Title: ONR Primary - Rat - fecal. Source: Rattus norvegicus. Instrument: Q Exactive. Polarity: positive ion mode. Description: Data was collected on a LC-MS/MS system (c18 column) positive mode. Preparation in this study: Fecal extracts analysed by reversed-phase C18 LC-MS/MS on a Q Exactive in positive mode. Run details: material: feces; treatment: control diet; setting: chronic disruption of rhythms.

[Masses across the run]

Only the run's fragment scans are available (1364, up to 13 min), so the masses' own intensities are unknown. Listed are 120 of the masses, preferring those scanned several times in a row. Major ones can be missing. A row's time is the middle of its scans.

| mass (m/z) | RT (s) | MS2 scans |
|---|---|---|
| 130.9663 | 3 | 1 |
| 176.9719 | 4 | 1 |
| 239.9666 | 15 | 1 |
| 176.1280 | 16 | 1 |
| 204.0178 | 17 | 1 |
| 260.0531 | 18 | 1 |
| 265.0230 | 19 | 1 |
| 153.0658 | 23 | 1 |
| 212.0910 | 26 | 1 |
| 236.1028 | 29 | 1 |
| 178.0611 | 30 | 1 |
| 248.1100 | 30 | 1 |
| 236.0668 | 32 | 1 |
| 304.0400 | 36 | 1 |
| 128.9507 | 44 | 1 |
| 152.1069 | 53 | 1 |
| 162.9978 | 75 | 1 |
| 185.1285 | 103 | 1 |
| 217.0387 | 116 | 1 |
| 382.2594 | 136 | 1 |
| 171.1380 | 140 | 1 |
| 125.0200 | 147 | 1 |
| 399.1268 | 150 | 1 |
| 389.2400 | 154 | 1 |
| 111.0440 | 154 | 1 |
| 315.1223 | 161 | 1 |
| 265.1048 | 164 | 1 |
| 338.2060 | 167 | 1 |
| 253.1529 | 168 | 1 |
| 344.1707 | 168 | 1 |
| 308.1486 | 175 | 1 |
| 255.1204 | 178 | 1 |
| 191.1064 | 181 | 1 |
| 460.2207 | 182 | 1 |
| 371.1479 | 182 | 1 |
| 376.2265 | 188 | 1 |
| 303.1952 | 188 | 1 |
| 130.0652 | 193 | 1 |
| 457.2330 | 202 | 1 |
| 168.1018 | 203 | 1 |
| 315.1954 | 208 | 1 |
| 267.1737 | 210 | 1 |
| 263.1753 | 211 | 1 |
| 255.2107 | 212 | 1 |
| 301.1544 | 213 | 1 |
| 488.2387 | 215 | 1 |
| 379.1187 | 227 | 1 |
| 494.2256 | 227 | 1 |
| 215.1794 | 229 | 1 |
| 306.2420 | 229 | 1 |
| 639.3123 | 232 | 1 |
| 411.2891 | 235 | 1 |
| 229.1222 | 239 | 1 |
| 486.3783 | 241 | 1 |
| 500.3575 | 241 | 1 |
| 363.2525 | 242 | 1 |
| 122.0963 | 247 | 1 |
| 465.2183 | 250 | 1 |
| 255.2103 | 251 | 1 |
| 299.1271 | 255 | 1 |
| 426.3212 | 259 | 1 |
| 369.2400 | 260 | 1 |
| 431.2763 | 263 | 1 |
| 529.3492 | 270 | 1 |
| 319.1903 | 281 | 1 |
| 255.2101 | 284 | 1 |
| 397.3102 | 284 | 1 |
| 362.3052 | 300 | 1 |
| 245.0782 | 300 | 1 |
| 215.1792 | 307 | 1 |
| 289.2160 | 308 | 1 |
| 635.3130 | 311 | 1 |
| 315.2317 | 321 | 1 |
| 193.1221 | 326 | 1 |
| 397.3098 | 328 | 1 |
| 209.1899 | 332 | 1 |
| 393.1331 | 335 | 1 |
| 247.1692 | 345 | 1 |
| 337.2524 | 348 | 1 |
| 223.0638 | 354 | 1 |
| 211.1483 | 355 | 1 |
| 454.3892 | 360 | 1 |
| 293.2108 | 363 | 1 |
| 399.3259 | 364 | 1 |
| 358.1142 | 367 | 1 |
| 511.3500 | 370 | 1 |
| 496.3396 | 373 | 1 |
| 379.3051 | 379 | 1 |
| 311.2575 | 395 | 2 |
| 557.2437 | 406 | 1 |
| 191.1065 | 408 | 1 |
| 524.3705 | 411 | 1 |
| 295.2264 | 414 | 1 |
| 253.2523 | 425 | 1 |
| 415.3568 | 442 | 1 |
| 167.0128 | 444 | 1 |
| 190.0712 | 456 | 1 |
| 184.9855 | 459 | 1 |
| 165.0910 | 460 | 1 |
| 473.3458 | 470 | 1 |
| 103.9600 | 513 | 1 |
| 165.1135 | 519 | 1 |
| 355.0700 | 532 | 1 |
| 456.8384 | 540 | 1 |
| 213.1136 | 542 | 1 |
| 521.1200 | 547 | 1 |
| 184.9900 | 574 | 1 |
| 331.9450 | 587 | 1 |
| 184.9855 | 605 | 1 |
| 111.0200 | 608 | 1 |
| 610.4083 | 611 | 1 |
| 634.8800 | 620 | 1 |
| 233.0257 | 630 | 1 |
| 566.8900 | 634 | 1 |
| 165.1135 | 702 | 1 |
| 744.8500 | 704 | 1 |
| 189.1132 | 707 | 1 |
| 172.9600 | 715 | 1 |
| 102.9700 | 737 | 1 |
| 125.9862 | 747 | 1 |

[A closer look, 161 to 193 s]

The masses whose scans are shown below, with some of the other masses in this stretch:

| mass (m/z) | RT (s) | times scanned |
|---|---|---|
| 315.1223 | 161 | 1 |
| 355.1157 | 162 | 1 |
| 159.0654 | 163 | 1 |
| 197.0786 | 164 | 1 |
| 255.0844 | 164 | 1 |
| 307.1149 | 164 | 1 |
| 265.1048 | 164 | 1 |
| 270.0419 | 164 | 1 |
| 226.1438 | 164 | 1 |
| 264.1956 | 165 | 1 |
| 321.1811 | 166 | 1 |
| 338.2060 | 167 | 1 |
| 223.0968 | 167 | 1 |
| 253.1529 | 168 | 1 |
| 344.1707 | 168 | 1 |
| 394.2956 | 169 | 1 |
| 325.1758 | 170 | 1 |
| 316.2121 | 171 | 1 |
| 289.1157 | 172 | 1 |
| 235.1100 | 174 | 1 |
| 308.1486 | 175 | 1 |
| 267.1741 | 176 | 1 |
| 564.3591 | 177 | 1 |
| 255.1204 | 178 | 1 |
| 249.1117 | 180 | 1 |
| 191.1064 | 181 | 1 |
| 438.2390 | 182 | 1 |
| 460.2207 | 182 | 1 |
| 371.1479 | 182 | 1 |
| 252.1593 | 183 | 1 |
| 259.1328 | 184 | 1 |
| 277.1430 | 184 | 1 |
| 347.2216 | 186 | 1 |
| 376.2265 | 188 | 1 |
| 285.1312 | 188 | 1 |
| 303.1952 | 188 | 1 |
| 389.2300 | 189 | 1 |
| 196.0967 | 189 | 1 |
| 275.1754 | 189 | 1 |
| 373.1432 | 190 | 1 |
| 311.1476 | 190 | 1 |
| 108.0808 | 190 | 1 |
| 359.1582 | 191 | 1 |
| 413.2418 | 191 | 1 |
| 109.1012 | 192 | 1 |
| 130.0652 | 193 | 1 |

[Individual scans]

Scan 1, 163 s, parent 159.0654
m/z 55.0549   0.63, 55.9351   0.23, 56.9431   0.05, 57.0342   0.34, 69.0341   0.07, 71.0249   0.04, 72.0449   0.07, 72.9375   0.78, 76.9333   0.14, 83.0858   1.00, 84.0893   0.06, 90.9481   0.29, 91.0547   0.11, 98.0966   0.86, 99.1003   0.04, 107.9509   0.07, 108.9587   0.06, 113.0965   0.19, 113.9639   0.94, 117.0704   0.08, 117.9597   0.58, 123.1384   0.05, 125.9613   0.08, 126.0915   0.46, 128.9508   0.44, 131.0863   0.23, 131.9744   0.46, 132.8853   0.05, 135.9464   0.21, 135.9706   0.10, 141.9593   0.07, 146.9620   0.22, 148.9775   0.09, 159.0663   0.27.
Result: Best ion formula, uncertain: C7H11O4+. A better scan would help confirm this. Much of the strong signal is not assigned to this ion.

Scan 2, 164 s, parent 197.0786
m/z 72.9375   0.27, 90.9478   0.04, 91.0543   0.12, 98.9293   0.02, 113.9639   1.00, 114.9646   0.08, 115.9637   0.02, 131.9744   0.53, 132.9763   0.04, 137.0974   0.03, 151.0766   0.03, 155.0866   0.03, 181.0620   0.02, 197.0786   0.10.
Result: Reads as inorganic or metal-containing ion. Estimated probability 0.80.

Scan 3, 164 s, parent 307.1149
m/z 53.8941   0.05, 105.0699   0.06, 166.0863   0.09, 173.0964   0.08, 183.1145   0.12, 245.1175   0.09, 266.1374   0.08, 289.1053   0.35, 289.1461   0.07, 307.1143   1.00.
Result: Best ion formula, uncertain: C14H20NaO6+. Estimated probability 0.89.
Peak formulas, by exact mass: 105.0699: C8H9+; 173.0964: C12H13O+; 289.1053: C14H18NaO5+; 307.1143: precursor

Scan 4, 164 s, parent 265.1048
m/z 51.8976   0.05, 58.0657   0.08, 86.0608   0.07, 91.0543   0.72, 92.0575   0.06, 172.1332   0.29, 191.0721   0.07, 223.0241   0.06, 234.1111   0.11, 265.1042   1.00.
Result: By mass alone: 91.0543 C7H7+, 58.0657 C3H8N+. Often a marker: 91.0543 (benzyl or tropylium); isomers are possible.

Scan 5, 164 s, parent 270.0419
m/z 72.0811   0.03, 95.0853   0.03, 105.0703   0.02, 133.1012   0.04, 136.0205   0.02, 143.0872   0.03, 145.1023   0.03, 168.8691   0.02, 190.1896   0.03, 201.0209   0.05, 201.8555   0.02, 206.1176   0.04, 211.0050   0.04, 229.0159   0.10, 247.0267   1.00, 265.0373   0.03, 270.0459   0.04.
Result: Reads as metal adduct ion. Estimated probability 0.51.

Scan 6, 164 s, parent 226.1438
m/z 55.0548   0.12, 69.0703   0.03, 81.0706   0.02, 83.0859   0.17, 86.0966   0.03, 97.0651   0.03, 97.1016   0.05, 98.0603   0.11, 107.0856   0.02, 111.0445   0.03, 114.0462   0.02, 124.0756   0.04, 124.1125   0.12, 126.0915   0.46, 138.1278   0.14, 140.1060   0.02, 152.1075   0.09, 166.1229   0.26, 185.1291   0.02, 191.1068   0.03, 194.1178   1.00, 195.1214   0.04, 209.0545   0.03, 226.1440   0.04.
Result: Ion C12H20NO3+, likely [M+H]+ of C12H19NO3; structure open. Estimated probability 0.88.
Peak formulas, by exact mass: 55.0548: C4H7+; 83.0859: C6H11+; 97.1016: C7H13+; 98.0603: C5H8NO+; 124.0756: C7H10NO+; 124.1125: C8H14N+; 126.0915: C7H12NO+; 138.1278: C9H16N+; 152.1075: C9H14NO+; 166.1229: C10H16NO+; 194.1178: C11H16NO2+; 226.1440: precursor

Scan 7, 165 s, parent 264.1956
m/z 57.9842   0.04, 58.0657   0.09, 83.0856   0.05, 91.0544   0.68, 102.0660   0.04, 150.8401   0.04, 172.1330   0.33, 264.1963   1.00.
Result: Ion C16H26NO2+, likely [M]+ of C16H26NO2; structure open. Estimated probability 0.90.
Candidates for C16H26NO2 [M]+, with the chance of each: C[N+](C)(CCCCCCC(=O)O)Cc1ccccc1 (in silico) 18%; something else 82%
Peak formulas, by exact mass: 58.0657: C3H8N+; 83.0856: C6H11+; 91.0544: C7H7+; 172.1330: C9H18NO2+; 264.1963: precursor

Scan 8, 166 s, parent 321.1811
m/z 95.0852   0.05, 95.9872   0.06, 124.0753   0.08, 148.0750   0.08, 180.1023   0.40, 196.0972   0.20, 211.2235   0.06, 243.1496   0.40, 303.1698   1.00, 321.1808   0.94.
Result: Best ion formula, uncertain: C17H25N2O4+. A better scan would help confirm this. Estimated probability 0.76.
Peak formulas, by exact mass: 95.0852: C7H11+; 124.0753: C7H10NO+; 148.0750: C9H10NO+; 180.1023: C10H14NO2+; 196.0972: C10H14NO3+; 243.1496: C15H19N2O+; 303.1698: C17H23N2O3+; 321.1808: precursor

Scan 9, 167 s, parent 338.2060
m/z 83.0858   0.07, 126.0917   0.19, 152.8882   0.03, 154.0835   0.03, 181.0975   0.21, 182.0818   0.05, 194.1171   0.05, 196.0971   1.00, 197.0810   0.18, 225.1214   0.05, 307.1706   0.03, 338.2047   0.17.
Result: Best ion formula, uncertain: C15H29N3NaO4+. A better scan would help confirm this. Estimated probability 0.51.
Peak formulas, by exact mass: 83.0858: C6H11+; 126.0917: C7H12NO+; 181.0975: C9H13N2O2+; 182.0818: C9H12NO3+; 194.1171: C11H16NO2+; 196.0971: C10H14NO3+; 197.0810: C10H13O4+; 225.1214: C9H18N2NaO3+; 338.2047: precursor

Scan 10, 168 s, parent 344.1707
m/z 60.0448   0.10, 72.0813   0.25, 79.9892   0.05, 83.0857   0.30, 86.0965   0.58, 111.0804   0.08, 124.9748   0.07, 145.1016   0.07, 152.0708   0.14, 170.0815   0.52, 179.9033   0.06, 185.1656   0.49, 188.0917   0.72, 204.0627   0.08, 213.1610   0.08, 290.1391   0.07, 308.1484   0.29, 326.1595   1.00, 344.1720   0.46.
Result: Formula C16H25NO7 ([M+H]+), rings plus double bonds: 5. No structure assigned.
Peak formulas, by exact mass: 60.0448: C2H6NO+; 72.0813: C4H10N+; 83.0857: C6H11+; 86.0965: C5H12N+; 111.0804: C7H11O+; 145.1016: C11H13+; 152.0708: C8H10NO2+; 170.0815: C8H12NO3+; 188.0917: C8H14NO4+; 290.1391: C16H20NO4+; 308.1484: C16H22NO5+; 326.1595: C16H24NO6+; 344.1720: precursor

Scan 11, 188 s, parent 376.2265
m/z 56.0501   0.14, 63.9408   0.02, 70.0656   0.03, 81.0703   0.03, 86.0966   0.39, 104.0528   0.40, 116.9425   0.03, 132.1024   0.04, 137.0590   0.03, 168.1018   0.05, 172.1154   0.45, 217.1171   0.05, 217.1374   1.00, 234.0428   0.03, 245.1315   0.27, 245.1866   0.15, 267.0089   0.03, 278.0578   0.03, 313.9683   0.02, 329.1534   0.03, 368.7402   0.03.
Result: Best ion formula, uncertain: C17H34N3O4S+. A better scan would help confirm this. Estimated probability 0.71.
Peak formulas, by exact mass: 56.0501: C3H6N+; 86.0966: C5H12N+; 104.0528: C4H10NS+; 168.1018: C9H14NO2+; 172.1154: C9H18NS+; 217.1374: C10H21N2OS+; 245.1315: C11H21N2O2S+; 245.1866: C12H25N2O3+

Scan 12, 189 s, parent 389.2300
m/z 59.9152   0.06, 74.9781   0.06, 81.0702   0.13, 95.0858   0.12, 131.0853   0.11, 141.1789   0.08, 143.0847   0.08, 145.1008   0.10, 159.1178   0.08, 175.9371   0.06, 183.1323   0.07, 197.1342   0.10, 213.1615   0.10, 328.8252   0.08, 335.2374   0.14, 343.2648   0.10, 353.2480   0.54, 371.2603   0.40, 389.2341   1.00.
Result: By mass alone: 145.1008 C11H13+, 131.0853 C10H11+, 95.0858 C7H11+, 81.0702 C6H9+.

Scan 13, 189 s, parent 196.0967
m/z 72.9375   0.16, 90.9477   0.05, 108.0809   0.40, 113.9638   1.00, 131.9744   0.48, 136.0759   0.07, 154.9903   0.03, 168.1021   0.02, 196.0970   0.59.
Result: The ion is C10H14NO3+. A better scan would help confirm this. Much of the strong signal is not assigned to this ion.

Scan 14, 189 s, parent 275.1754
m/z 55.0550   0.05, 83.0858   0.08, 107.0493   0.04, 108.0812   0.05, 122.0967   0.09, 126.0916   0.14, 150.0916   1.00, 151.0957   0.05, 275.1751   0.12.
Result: Ion C16H23N2O2+, likely [M+H]+ of C16H22N2O2; structure open. Estimated probability 0.71.
Peak formulas, by exact mass: 55.0550: C4H7+; 83.0858: C6H11+; 108.0812: C7H10N+; 122.0967: C8H12N+; 126.0916: C7H12NO+; 150.0916: C9H12NO+; 275.1751: precursor

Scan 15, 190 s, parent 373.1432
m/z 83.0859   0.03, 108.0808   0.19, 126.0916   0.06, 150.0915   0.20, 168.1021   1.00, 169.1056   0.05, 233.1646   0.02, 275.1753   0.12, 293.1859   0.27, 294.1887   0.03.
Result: Losses from the precursor: SO3 to 293.1859. By mass alone: 150.0915 C9H12NO+, 126.0916 C7H12NO+, 108.0808 C7H10N+. Candidate ion formulas, none certain: C16H25N2O6S+ 0.23.

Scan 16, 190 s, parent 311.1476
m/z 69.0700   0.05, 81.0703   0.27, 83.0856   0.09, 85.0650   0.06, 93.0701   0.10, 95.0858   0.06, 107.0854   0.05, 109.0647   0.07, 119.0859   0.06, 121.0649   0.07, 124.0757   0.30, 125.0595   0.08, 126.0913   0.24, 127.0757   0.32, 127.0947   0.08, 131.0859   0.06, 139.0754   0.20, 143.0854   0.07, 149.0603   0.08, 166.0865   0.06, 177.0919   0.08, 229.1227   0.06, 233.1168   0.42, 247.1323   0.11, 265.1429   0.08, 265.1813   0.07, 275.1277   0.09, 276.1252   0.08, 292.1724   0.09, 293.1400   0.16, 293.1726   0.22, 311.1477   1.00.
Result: Losses from the precursor: 2 H2O to 275.1277, CH2O2 to 265.1429, CH2O2 + H2O to 247.1323. By mass alone: 166.0865 C9H12NO2+, 143.0854 C11H11+, 131.0859 C10H11+, 127.0757 C7H11O2+, 126.0913 C7H12NO+, 125.0595 C7H9O2+, 124.0757 C7H10NO+, 121.0649 C8H9O+, 119.0859 C9H11+, 109.0647 C7H9O+, 107.0854 C8H11+, 95.0858 C7H11+, 93.0701 C7H9+, 85.0650 C5H9O+, 83.0856 C6H11+, 81.0703 C6H9+, 69.0700 C5H9+. Candidate ion formulas, none certain: C11H24ClN4O4+ 0.14.

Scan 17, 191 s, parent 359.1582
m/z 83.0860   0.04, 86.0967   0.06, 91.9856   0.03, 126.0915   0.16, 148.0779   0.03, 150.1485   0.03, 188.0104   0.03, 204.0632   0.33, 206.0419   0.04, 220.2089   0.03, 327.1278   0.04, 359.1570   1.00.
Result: Ion C17H24N2NaO5+, likely [M+Na]+ of C17H24N2O5; structure open. A better scan would help confirm this. Estimated probability 0.71.
Peak formulas, by exact mass: 83.0860: C6H11+; 86.0967: C5H12N+; 126.0915: C7H12NO+; 204.0632: C9H11NNaO3+; 206.0419: C8H9NNaO4+; 359.1570: precursor

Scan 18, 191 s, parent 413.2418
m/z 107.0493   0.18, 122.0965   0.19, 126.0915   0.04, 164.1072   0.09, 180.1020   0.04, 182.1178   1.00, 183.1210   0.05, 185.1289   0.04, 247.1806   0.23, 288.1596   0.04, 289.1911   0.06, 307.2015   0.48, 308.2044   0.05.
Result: Best ion formula, uncertain: C24H33N2O4+. Estimated probability 0.79.
Peak formulas, by exact mass: 107.0493: C7H7O+; 122.0965: C8H12N+; 126.0915: C7H12NO+; 164.1072: C10H14NO+; 182.1178: C10H16NO2+; 185.1289: C9H17N2O2+; 247.1806: C15H23N2O+; 288.1596: C17H22NO3+; 289.1911: C17H25N2O2+; 307.2015: C17H27N2O3+

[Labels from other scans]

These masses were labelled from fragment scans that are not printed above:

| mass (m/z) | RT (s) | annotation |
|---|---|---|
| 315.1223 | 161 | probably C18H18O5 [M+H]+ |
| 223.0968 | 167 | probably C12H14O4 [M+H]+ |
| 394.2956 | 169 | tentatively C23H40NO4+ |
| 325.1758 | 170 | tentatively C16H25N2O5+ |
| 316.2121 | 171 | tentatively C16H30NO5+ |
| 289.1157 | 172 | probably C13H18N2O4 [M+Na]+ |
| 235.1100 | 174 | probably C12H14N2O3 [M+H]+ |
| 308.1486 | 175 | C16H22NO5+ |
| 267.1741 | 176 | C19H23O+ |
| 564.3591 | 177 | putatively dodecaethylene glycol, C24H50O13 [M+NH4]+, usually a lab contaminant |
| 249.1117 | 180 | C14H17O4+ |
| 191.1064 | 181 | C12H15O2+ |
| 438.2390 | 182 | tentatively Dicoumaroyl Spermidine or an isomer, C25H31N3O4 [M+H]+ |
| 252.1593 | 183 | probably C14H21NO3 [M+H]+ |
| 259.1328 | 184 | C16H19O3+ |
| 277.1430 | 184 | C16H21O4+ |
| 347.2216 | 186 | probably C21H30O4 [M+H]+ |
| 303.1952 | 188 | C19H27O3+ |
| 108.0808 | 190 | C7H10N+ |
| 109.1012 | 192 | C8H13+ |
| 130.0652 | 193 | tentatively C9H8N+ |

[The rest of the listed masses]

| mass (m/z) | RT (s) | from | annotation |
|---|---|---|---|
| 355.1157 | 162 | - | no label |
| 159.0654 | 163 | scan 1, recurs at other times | tentatively C7H11O4+ (the spectrum may be mixed) (perhaps background, or a peak's tail) |
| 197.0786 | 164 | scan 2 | probably an inorganic or metal-containing ion |
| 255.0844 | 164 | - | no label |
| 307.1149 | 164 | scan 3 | tentatively C14H20NaO6+ |
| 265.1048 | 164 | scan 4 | no label |
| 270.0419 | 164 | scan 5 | probably a metal adduct ion |
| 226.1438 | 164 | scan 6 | probably C12H19NO3 [M+H]+ |
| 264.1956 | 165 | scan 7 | probably C16H26NO2 [M]+ |
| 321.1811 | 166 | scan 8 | tentatively C17H25N2O4+ |
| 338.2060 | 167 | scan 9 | tentatively C15H29N3NaO4+ |
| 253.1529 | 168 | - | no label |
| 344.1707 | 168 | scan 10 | probably C16H25NO7 [M+H]+ |
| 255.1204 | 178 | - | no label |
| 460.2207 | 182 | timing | probably [M+Na]+ of the molecule that gives 438.2390 (tentatively Dicoumaroyl Spermidine or an isomer) |
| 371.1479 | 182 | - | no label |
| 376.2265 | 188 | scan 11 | tentatively C17H34N3O4S+ |
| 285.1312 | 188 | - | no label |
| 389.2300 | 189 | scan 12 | no label |
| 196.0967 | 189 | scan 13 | probably C10H14NO3+ (the spectrum may be mixed) |
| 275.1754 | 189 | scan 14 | probably C16H22N2O2 [M+H]+ |
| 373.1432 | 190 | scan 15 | no label |
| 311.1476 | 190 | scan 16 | no label |
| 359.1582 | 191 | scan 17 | probably C17H24N2O5 [M+Na]+ |
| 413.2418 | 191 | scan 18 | tentatively C24H33N2O4+ |

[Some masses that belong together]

- At 182 s, 2 masses probably come from one molecule, tentatively Dicoumaroyl Spermidine or an isomer (C25H31N3O4): 438.2390 [M+H]+ and 460.2207 [M+Na]+.